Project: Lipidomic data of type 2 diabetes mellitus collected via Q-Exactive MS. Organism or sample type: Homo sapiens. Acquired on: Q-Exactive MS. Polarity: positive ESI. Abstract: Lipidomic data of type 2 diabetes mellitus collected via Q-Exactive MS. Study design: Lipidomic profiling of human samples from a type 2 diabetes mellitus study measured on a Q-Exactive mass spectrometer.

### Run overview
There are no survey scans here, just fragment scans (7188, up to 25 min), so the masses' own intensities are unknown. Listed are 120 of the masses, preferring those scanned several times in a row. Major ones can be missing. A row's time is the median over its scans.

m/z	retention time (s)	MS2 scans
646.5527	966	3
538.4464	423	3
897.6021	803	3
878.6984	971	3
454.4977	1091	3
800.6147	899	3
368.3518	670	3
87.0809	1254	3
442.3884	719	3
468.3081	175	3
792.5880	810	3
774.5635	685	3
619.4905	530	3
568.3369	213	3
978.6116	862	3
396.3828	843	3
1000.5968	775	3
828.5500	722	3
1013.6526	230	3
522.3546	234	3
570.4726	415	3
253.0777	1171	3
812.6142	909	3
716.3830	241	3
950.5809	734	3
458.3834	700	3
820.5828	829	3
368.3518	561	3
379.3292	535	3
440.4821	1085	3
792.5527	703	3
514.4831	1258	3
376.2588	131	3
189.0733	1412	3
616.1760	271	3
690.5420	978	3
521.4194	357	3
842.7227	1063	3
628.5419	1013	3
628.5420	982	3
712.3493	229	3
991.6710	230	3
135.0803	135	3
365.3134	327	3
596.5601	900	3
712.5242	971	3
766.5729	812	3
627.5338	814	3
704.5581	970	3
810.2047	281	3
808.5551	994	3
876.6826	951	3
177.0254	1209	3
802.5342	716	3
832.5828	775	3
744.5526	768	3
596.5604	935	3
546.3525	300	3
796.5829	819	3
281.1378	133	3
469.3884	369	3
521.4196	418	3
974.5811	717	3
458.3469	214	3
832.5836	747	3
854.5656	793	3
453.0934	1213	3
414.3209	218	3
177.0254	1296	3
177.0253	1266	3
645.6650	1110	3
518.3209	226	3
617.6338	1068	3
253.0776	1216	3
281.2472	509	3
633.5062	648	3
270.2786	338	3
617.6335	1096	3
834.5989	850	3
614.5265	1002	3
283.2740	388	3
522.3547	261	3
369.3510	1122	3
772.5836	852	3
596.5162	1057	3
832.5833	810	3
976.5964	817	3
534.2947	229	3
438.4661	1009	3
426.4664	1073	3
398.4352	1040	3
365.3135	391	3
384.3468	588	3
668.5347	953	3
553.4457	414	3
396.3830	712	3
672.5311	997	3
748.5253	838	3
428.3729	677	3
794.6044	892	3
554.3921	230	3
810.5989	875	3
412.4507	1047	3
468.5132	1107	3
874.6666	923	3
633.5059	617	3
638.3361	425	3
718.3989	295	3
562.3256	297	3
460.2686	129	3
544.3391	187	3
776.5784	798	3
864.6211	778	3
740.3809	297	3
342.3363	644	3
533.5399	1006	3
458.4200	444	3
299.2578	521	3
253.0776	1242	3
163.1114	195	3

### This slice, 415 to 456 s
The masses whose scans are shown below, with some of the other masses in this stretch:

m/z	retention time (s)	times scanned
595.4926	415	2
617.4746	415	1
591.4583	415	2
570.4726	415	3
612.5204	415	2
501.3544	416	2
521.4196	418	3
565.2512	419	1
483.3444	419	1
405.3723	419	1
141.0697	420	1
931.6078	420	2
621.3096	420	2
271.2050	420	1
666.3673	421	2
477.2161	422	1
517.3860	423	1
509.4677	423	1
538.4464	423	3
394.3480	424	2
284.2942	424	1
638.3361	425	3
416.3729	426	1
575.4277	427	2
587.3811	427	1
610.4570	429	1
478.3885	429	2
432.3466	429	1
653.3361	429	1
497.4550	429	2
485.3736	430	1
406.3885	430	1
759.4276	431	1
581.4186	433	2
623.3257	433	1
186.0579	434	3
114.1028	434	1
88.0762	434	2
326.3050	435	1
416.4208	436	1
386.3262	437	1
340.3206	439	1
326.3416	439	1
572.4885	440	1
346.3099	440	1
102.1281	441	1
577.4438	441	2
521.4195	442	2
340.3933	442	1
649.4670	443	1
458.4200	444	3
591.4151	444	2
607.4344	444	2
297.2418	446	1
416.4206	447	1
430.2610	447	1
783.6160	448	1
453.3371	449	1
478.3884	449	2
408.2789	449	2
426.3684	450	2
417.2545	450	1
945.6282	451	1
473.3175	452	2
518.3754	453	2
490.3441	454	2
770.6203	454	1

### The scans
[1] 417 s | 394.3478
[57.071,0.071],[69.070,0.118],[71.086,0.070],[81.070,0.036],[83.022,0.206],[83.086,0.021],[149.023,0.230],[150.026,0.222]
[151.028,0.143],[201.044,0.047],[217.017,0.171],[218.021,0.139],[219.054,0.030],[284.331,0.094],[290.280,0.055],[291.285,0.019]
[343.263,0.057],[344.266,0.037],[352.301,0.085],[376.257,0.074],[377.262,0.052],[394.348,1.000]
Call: Neutral losses: C3H6 to 352.301. Low-mass fragments fit 149.023 C8H5O3+, 83.086 C6H11+, 81.070 C6H9+, 71.086 C5H11+, 69.070 C5H9+.

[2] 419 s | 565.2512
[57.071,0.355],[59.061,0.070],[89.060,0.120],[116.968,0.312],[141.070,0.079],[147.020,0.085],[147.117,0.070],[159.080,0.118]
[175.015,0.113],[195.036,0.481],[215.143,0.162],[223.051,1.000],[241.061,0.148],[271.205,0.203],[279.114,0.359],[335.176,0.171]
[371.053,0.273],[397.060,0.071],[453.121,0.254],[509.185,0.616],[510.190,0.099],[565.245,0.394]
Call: Low-mass fragments fit 147.117 C11H15+, 89.060 C4H9O2+.

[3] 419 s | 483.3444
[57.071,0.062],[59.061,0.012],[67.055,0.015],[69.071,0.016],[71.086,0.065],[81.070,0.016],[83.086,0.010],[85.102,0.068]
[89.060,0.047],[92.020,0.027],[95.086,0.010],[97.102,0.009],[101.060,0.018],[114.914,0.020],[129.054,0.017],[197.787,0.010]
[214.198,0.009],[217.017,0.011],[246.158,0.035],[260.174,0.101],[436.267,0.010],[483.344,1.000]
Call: Tentative composition C29H48NaO4+. Another ion of the same compound would help confirm this.
Peak assignments: 57.071: C4H9+; 67.055: C5H7+; 69.071: C5H9+; 71.086: C5H11+; 81.070: C6H9+; 83.086: C6H11+; 85.102: C6H13+; 95.086: C7H11+; 97.102: C7H13+; 101.060: C5H9O2+; 129.054: C6H9O3+; 483.344: C29H48NaO4+ (precursor)

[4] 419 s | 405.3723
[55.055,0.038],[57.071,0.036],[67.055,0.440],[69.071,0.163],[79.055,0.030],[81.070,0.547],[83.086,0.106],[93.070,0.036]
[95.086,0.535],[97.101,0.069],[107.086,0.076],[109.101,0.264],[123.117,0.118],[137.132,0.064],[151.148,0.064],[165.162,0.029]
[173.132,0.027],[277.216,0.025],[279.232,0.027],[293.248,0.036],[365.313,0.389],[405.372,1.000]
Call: Tentative composition C27H49O2+.
Peak assignments: 55.055: C4H7+; 57.071: C4H9+; 67.055: C5H7+; 69.071: C5H9+; 79.055: C6H7+; 81.070: C6H9+; 83.086: C6H11+; 93.070: C7H9+; 95.086: C7H11+; 97.101: C7H13+; 107.086: C8H11+; 109.101: C8H13+; 123.117: C9H15+; 137.132: C10H17+; 151.148: C11H19+; 173.132: C13H17+; 277.216: C18H29O2+; 279.232: C18H31O2+; 293.248: C19H33O2+; 405.372: C27H49O2+ (precursor)

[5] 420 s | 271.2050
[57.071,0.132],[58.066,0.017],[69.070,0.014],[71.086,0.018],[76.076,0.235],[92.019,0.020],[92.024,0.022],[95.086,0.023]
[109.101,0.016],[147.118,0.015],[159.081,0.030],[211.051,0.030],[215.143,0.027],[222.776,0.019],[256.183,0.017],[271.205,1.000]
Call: Neutral losses: C4H8 to 215.143. Low-mass fragments fit 147.118 C11H15+, 109.101 C8H13+, 95.086 C7H11+, 71.086 C5H11+, 69.070 C5H9+, 58.066 C3H8N+.

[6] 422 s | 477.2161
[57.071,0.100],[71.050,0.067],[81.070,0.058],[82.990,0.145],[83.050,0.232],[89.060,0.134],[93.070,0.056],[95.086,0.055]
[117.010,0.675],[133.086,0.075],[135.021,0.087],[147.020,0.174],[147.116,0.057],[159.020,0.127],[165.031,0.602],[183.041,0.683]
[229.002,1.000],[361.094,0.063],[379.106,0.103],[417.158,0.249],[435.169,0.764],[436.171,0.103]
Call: Low-mass fragments fit 133.086 C6H13O3+, 95.086 C7H11+, 93.070 C7H9+, 89.060 C4H9O2+, 83.050 C5H7O+, 81.070 C6H9+, 71.050 C4H7O+.

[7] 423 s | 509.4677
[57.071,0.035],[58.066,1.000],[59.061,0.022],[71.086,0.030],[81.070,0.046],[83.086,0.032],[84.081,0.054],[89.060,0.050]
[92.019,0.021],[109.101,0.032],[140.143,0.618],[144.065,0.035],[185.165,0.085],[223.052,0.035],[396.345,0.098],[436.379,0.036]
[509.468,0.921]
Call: Low-mass fragments fit 140.143 C9H18N+, 89.060 C4H9O2+, 84.081 C5H10N+.

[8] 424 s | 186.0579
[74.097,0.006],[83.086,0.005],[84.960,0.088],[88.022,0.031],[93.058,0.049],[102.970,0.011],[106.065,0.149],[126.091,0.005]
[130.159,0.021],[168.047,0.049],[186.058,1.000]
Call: Tentative composition C8H12NO2S+.
Peak assignments: 88.022: C3H6NS+ (C5H6O2 lost); 93.058: C6H7N+•; 106.065: C7H8N+ (CH4O2S lost); 168.047: C8H10NOS+ (H2O lost); 186.058: C8H12NO2S+ (precursor)

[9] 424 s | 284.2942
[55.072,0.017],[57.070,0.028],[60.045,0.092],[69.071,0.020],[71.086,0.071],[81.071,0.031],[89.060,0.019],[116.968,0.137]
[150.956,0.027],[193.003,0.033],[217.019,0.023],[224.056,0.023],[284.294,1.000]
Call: Ion C18H38NO+, likely [M+H]+ of C18H37NO; structure open.

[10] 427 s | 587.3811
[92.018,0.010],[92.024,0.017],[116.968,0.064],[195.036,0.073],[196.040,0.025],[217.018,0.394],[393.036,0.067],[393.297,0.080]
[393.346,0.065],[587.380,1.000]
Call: Composition C35H52N2NaO4+; not identified further. Another ion of the same compound would help confirm this.

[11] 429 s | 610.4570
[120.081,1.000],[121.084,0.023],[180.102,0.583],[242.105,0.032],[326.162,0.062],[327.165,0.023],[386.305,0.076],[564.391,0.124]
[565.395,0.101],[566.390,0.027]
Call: Tentative composition C37H60N3O4+.
Peak assignments: 120.081: C8H10N+; 180.102: C10H14NO2+

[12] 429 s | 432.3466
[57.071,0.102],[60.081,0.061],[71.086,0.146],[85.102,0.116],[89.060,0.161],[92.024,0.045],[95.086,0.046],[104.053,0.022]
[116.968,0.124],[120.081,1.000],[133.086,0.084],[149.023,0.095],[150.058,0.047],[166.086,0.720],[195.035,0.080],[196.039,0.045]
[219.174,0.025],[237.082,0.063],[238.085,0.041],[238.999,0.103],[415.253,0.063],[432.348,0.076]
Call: [M+H]+ of C27H45NO3; probably N-Stearoyl phenylalanine, CCCCCCCCCCCCCCCCCC(=O)NC(Cc1ccccc1)C(=O)O or a near isomer.
Peak assignments: 57.071: C4H9+; 60.081: C3H10N+; 71.086: C5H11+; 85.102: C6H13+; 95.086: C7H11+; 120.081: C8H10N+; 149.023: C8H5O3+; 166.086: C9H12NO2+; 432.348: C27H46NO3+ (precursor)

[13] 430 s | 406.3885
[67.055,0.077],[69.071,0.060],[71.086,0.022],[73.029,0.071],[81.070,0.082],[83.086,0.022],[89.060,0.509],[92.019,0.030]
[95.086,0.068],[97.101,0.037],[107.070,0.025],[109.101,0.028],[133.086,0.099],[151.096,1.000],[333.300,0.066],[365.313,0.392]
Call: Ion C23H52NO4+, likely [M+NH4]+ of C23H48O4; structure open.
Possible structures for C23H48O4 [M+NH4]+ (probability): 2-[2-(2-heptadecoxyethoxy)ethoxy]ethanol, CCCCCCCCCCCCCCCCCOCCOCCOCCO: 0.48; something else: 0.52
Peak assignments: 67.055: C5H7+; 69.071: C5H9+; 73.029: C3H5O2+; 81.070: C6H9+; 95.086: C7H11+; 151.096: C6H15O4+; 333.300: C19H41O4+ (C4H11N lost)

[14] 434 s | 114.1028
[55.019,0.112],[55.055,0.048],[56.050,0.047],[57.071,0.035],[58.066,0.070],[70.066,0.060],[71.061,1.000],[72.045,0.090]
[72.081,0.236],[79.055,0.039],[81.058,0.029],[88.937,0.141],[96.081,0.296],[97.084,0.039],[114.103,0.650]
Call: Ion C5H12N3+, likely [M+H]+ of C5H11N3; structure open.
Peak assignments: 55.055: C4H7+ (CH5N3 lost); 56.050: C3H6N+ (C2H6N2 lost); 58.066: C3H8N+ (C2H4N2 lost); 70.066: C4H8N+ (CH4N2 lost); 71.061: C3H7N2+ (C2H5N lost); 72.081: C4H10N+ (CH2N2 lost); 114.103: C5H12N3+ (precursor)

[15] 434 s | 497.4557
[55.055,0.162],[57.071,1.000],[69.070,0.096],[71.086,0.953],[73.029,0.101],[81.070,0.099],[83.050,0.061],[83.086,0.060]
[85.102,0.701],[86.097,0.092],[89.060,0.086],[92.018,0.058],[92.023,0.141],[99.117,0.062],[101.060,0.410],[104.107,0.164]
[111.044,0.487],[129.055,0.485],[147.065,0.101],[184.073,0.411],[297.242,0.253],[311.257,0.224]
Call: Low-mass fragments fit 129.055 C6H9O3+, 111.044 C6H7O2+, 104.107 C5H14NO+, 101.060 C5H9O2+, 99.117 C7H15+, 89.060 C4H9O2+, 86.097 C5H12N+, 85.102 C6H13+, 83.086 C6H11+, 83.050 C5H7O+, 81.070 C6H9+, 73.029 C3H5O2+, 71.086 C5H11+, 69.070 C5H9+.

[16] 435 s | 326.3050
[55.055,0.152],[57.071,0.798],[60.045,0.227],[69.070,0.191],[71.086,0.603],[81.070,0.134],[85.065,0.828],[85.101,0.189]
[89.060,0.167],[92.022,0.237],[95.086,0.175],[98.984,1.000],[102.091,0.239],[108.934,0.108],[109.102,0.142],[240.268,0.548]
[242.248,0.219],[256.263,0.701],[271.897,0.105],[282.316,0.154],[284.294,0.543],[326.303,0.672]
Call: Composition C20H40NO2+; not identified further.
Peak assignments: 55.055: C4H7+; 57.071: C4H9+; 60.045: C2H6NO+; 69.070: C5H9+; 71.086: C5H11+; 81.070: C6H9+; 85.065: C5H9O+; 85.101: C6H13+; 95.086: C7H11+; 102.091: C5H12NO+; 109.102: C8H13+; 242.248: C15H32NO+ (C5H8O lost); 282.316: C19H40N+ (CO2 lost); 284.294: C18H38NO+ (C2H2O lost); 326.303: C20H40NO2+ (precursor)

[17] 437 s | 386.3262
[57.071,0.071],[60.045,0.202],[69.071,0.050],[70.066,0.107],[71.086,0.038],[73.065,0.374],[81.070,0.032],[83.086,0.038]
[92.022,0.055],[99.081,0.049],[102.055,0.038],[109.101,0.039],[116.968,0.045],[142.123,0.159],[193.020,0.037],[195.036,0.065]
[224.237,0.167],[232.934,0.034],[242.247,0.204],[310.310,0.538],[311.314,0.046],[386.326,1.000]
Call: Tentative composition C22H44NO4+.
Peak assignments: 57.071: C4H9+; 60.045: C2H6NO+; 69.071: C5H9+; 70.066: C4H8N+; 71.086: C5H11+; 73.065: C4H9O+; 81.070: C6H9+; 83.086: C6H11+; 99.081: C6H11O+; 102.055: C4H8NO2+; 109.101: C8H13+; 142.123: C8H16NO+; 224.237: C15H30N+; 310.310: C20H40NO+ (C2H4O3 lost); 386.326: C22H44NO4+ (precursor)

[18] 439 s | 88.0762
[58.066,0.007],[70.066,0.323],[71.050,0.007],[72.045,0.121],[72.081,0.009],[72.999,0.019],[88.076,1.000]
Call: Ion C4H10NO+, likely [M+H]+ of C4H9NO; structure open.
Peak assignments: 70.066: C4H8N+ (H2O lost); 72.045: C3H6NO+ (CH4 lost); 88.076: C4H10NO+ (precursor)

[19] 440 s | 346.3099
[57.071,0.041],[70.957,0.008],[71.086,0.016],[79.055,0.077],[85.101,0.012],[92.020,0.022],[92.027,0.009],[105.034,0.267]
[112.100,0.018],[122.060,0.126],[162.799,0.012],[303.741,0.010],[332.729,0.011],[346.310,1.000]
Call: [M+H]+ of C23H39NO; a weak lead is N-hexadecylbenzamide, CCCCCCCCCCCCCCCCNC(=O)c1ccccc1 or something close to it.
Peak assignments: 57.071: C4H9+; 71.086: C5H11+; 79.055: C6H7+; 85.101: C6H13+; 105.034: C7H5O+; 122.060: C7H8NO+; 346.310: C23H40NO+ (precursor)

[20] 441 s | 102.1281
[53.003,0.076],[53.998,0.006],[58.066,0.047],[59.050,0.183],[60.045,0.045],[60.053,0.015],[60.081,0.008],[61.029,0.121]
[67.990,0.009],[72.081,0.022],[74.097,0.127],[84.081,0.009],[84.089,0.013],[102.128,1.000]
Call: Tentative composition C6H16N+.

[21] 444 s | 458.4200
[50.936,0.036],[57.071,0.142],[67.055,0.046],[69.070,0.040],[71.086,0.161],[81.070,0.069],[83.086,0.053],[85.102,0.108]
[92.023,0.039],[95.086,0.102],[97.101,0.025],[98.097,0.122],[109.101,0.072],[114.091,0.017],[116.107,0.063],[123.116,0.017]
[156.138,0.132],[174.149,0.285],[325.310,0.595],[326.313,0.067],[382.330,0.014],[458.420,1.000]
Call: Composition C27H56NO4+; not identified further.
Peak assignments: 57.071: C4H9+; 67.055: C5H7+; 69.070: C5H9+; 71.086: C5H11+; 81.070: C6H9+; 83.086: C6H11+; 85.102: C6H13+; 95.086: C7H11+; 97.101: C7H13+; 98.097: C6H12N+; 109.101: C8H13+; 116.107: C6H14NO+; 156.138: C9H18NO+; 174.149: C9H20NO2+; 458.420: C27H56NO4+ (precursor)

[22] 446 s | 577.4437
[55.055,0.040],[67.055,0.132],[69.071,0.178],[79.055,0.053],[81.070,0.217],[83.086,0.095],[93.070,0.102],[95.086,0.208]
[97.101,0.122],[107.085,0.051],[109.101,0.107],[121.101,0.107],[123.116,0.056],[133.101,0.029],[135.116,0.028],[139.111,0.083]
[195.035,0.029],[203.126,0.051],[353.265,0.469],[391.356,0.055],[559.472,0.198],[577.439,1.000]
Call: Low-mass fragments fit 133.101 C10H13+, 121.101 C9H13+, 109.101 C8H13+, 107.085 C8H11+, 97.101 C7H13+, 95.086 C7H11+, 93.070 C7H9+, 83.086 C6H11+, 81.070 C6H9+, 79.055 C6H7+, 69.071 C5H9+, 67.055 C5H7+.

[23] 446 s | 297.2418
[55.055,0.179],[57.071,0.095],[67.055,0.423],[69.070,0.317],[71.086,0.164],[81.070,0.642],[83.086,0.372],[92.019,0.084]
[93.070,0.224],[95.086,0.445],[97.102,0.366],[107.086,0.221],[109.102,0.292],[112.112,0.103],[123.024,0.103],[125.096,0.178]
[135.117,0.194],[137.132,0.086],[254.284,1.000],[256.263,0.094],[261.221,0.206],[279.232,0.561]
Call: Composition C18H33O3+; not identified further.
Peak assignments: 55.055: C4H7+; 57.071: C4H9+; 67.055: C5H7+; 69.070: C5H9+; 71.086: C5H11+; 81.070: C6H9+; 83.086: C6H11+; 93.070: C7H9+; 95.086: C7H11+; 97.102: C7H13+; 107.086: C8H11+; 109.102: C8H13+; 125.096: C8H13O+; 135.117: C10H15+; 137.132: C10H17+; 261.221: C18H29O+ (2 H2O lost); 279.232: C18H31O2+ (H2O lost)

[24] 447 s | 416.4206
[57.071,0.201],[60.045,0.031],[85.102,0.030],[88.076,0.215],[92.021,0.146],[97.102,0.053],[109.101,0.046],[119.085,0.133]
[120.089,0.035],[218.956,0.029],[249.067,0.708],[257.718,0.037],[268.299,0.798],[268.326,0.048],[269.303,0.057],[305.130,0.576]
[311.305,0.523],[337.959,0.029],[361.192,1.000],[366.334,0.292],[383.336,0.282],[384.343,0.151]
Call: Low-mass fragments fit 119.085 C9H11+, 97.102 C7H13+, 88.076 C4H10NO+.

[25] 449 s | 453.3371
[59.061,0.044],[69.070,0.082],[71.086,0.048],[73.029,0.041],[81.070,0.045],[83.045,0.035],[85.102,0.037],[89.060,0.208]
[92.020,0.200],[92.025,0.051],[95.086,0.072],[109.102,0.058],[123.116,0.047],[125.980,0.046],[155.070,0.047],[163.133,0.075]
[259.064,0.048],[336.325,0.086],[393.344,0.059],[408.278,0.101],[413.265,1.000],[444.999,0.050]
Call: Low-mass fragments fit 163.133 C8H19O3+, 109.102 C8H13+, 95.086 C7H11+, 89.060 C4H9O2+, 69.070 C5H9+.

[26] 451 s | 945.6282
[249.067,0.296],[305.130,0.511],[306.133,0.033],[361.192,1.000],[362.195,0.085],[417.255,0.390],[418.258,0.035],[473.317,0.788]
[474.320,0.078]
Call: Tentative composition C58H91O6P2+. Another ion of the same compound would help confirm this.
Peak assignments: 361.192: C14H35O6P2+; 417.255: C18H43O6P2+; 473.317: C22H51O6P2+

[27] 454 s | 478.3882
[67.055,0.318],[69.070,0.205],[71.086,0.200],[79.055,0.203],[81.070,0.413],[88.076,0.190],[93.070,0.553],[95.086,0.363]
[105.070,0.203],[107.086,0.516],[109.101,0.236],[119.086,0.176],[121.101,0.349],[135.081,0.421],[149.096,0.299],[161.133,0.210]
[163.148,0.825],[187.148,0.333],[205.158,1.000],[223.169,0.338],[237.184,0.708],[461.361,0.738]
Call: Tentative composition C29H52NO4+.
Peak assignments: 67.055: C5H7+; 69.070: C5H9+; 71.086: C5H11+; 79.055: C6H7+; 81.070: C6H9+; 93.070: C7H9+; 95.086: C7H11+; 105.070: C8H9+; 107.086: C8H11+; 109.101: C8H13+; 119.086: C9H11+; 121.101: C9H13+; 135.081: C9H11O+; 149.096: C10H13O+; 161.133: C12H17+; 163.148: C12H19+; 187.148: C14H19+; 205.158: C14H21O+; 223.169: C14H23O2+

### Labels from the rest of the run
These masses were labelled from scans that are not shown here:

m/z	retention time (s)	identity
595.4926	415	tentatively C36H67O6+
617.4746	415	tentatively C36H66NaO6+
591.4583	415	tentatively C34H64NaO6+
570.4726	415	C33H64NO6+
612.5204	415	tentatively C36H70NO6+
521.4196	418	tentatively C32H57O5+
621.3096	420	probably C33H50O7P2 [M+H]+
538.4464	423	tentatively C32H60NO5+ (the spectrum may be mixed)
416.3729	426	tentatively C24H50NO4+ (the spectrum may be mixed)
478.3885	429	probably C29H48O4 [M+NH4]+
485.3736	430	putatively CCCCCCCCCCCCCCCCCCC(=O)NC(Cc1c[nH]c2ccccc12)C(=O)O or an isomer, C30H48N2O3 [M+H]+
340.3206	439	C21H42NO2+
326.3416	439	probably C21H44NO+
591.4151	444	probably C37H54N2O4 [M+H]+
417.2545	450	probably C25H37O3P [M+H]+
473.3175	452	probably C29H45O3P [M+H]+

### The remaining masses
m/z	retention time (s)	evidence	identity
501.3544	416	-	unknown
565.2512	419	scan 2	unknown
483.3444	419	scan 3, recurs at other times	tentatively C29H48NaO4+ (perhaps background, or a peak's tail)
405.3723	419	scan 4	tentatively C27H49O2+
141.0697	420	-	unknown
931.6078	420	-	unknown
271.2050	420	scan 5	unknown
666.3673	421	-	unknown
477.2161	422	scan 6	unknown
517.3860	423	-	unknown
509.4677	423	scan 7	unknown
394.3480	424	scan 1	unknown
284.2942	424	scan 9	probably C18H37NO [M+H]+
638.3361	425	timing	probably [M+NH4]+ of the molecule that gives 621.3096 (C33H50O7P2)
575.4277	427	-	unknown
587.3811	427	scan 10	probably C35H52N2NaO4+
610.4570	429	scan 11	tentatively C37H60N3O4+
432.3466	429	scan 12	likely N-Stearoyl phenylalanine or an isomer, C27H45NO3 [M+H]+
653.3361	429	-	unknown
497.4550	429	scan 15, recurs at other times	unknown (perhaps background, or a peak's tail)
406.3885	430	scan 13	probably C23H48O4 [M+NH4]+
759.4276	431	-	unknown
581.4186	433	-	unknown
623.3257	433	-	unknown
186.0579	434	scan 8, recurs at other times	tentatively C8H12NO2S+ (perhaps background, or a peak's tail)
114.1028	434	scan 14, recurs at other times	probably C5H11N3 [M+H]+ (perhaps background, or a peak's tail)
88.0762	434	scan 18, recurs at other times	probably C4H9NO [M+H]+ (perhaps background, or a peak's tail)
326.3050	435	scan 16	C20H40NO2+
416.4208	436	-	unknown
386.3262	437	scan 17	tentatively C22H44NO4+
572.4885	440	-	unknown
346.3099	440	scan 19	tentatively N-hexadecylbenzamide or an isomer, C23H39NO [M+H]+
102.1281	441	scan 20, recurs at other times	tentatively C6H16N+ (perhaps background, or a peak's tail)
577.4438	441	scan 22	unknown
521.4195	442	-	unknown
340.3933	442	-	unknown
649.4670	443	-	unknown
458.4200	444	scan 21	C27H56NO4+
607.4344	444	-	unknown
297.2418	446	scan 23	C18H33O3+
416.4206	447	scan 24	unknown
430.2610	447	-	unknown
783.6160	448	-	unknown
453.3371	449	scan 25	unknown
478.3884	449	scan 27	tentatively C29H52NO4+
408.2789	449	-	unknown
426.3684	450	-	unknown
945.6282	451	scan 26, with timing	probably [2M+H]+ of the molecule that gives 473.3175 (C29H45O3P)
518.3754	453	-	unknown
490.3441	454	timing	probably [M+NH4]+ of the molecule that gives 473.3175 (C29H45O3P)
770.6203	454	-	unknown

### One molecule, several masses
- At 420 s, 2 masses probably come from one molecule, C33H50O7P2: 621.3096 [M+H]+ and 638.3361 [M+NH4]+.
- At 452 s, 3 masses probably come from one molecule, C29H45O3P: 473.3175 [M+H]+, 490.3441 [M+NH4]+ and 945.6282 [2M+H]+.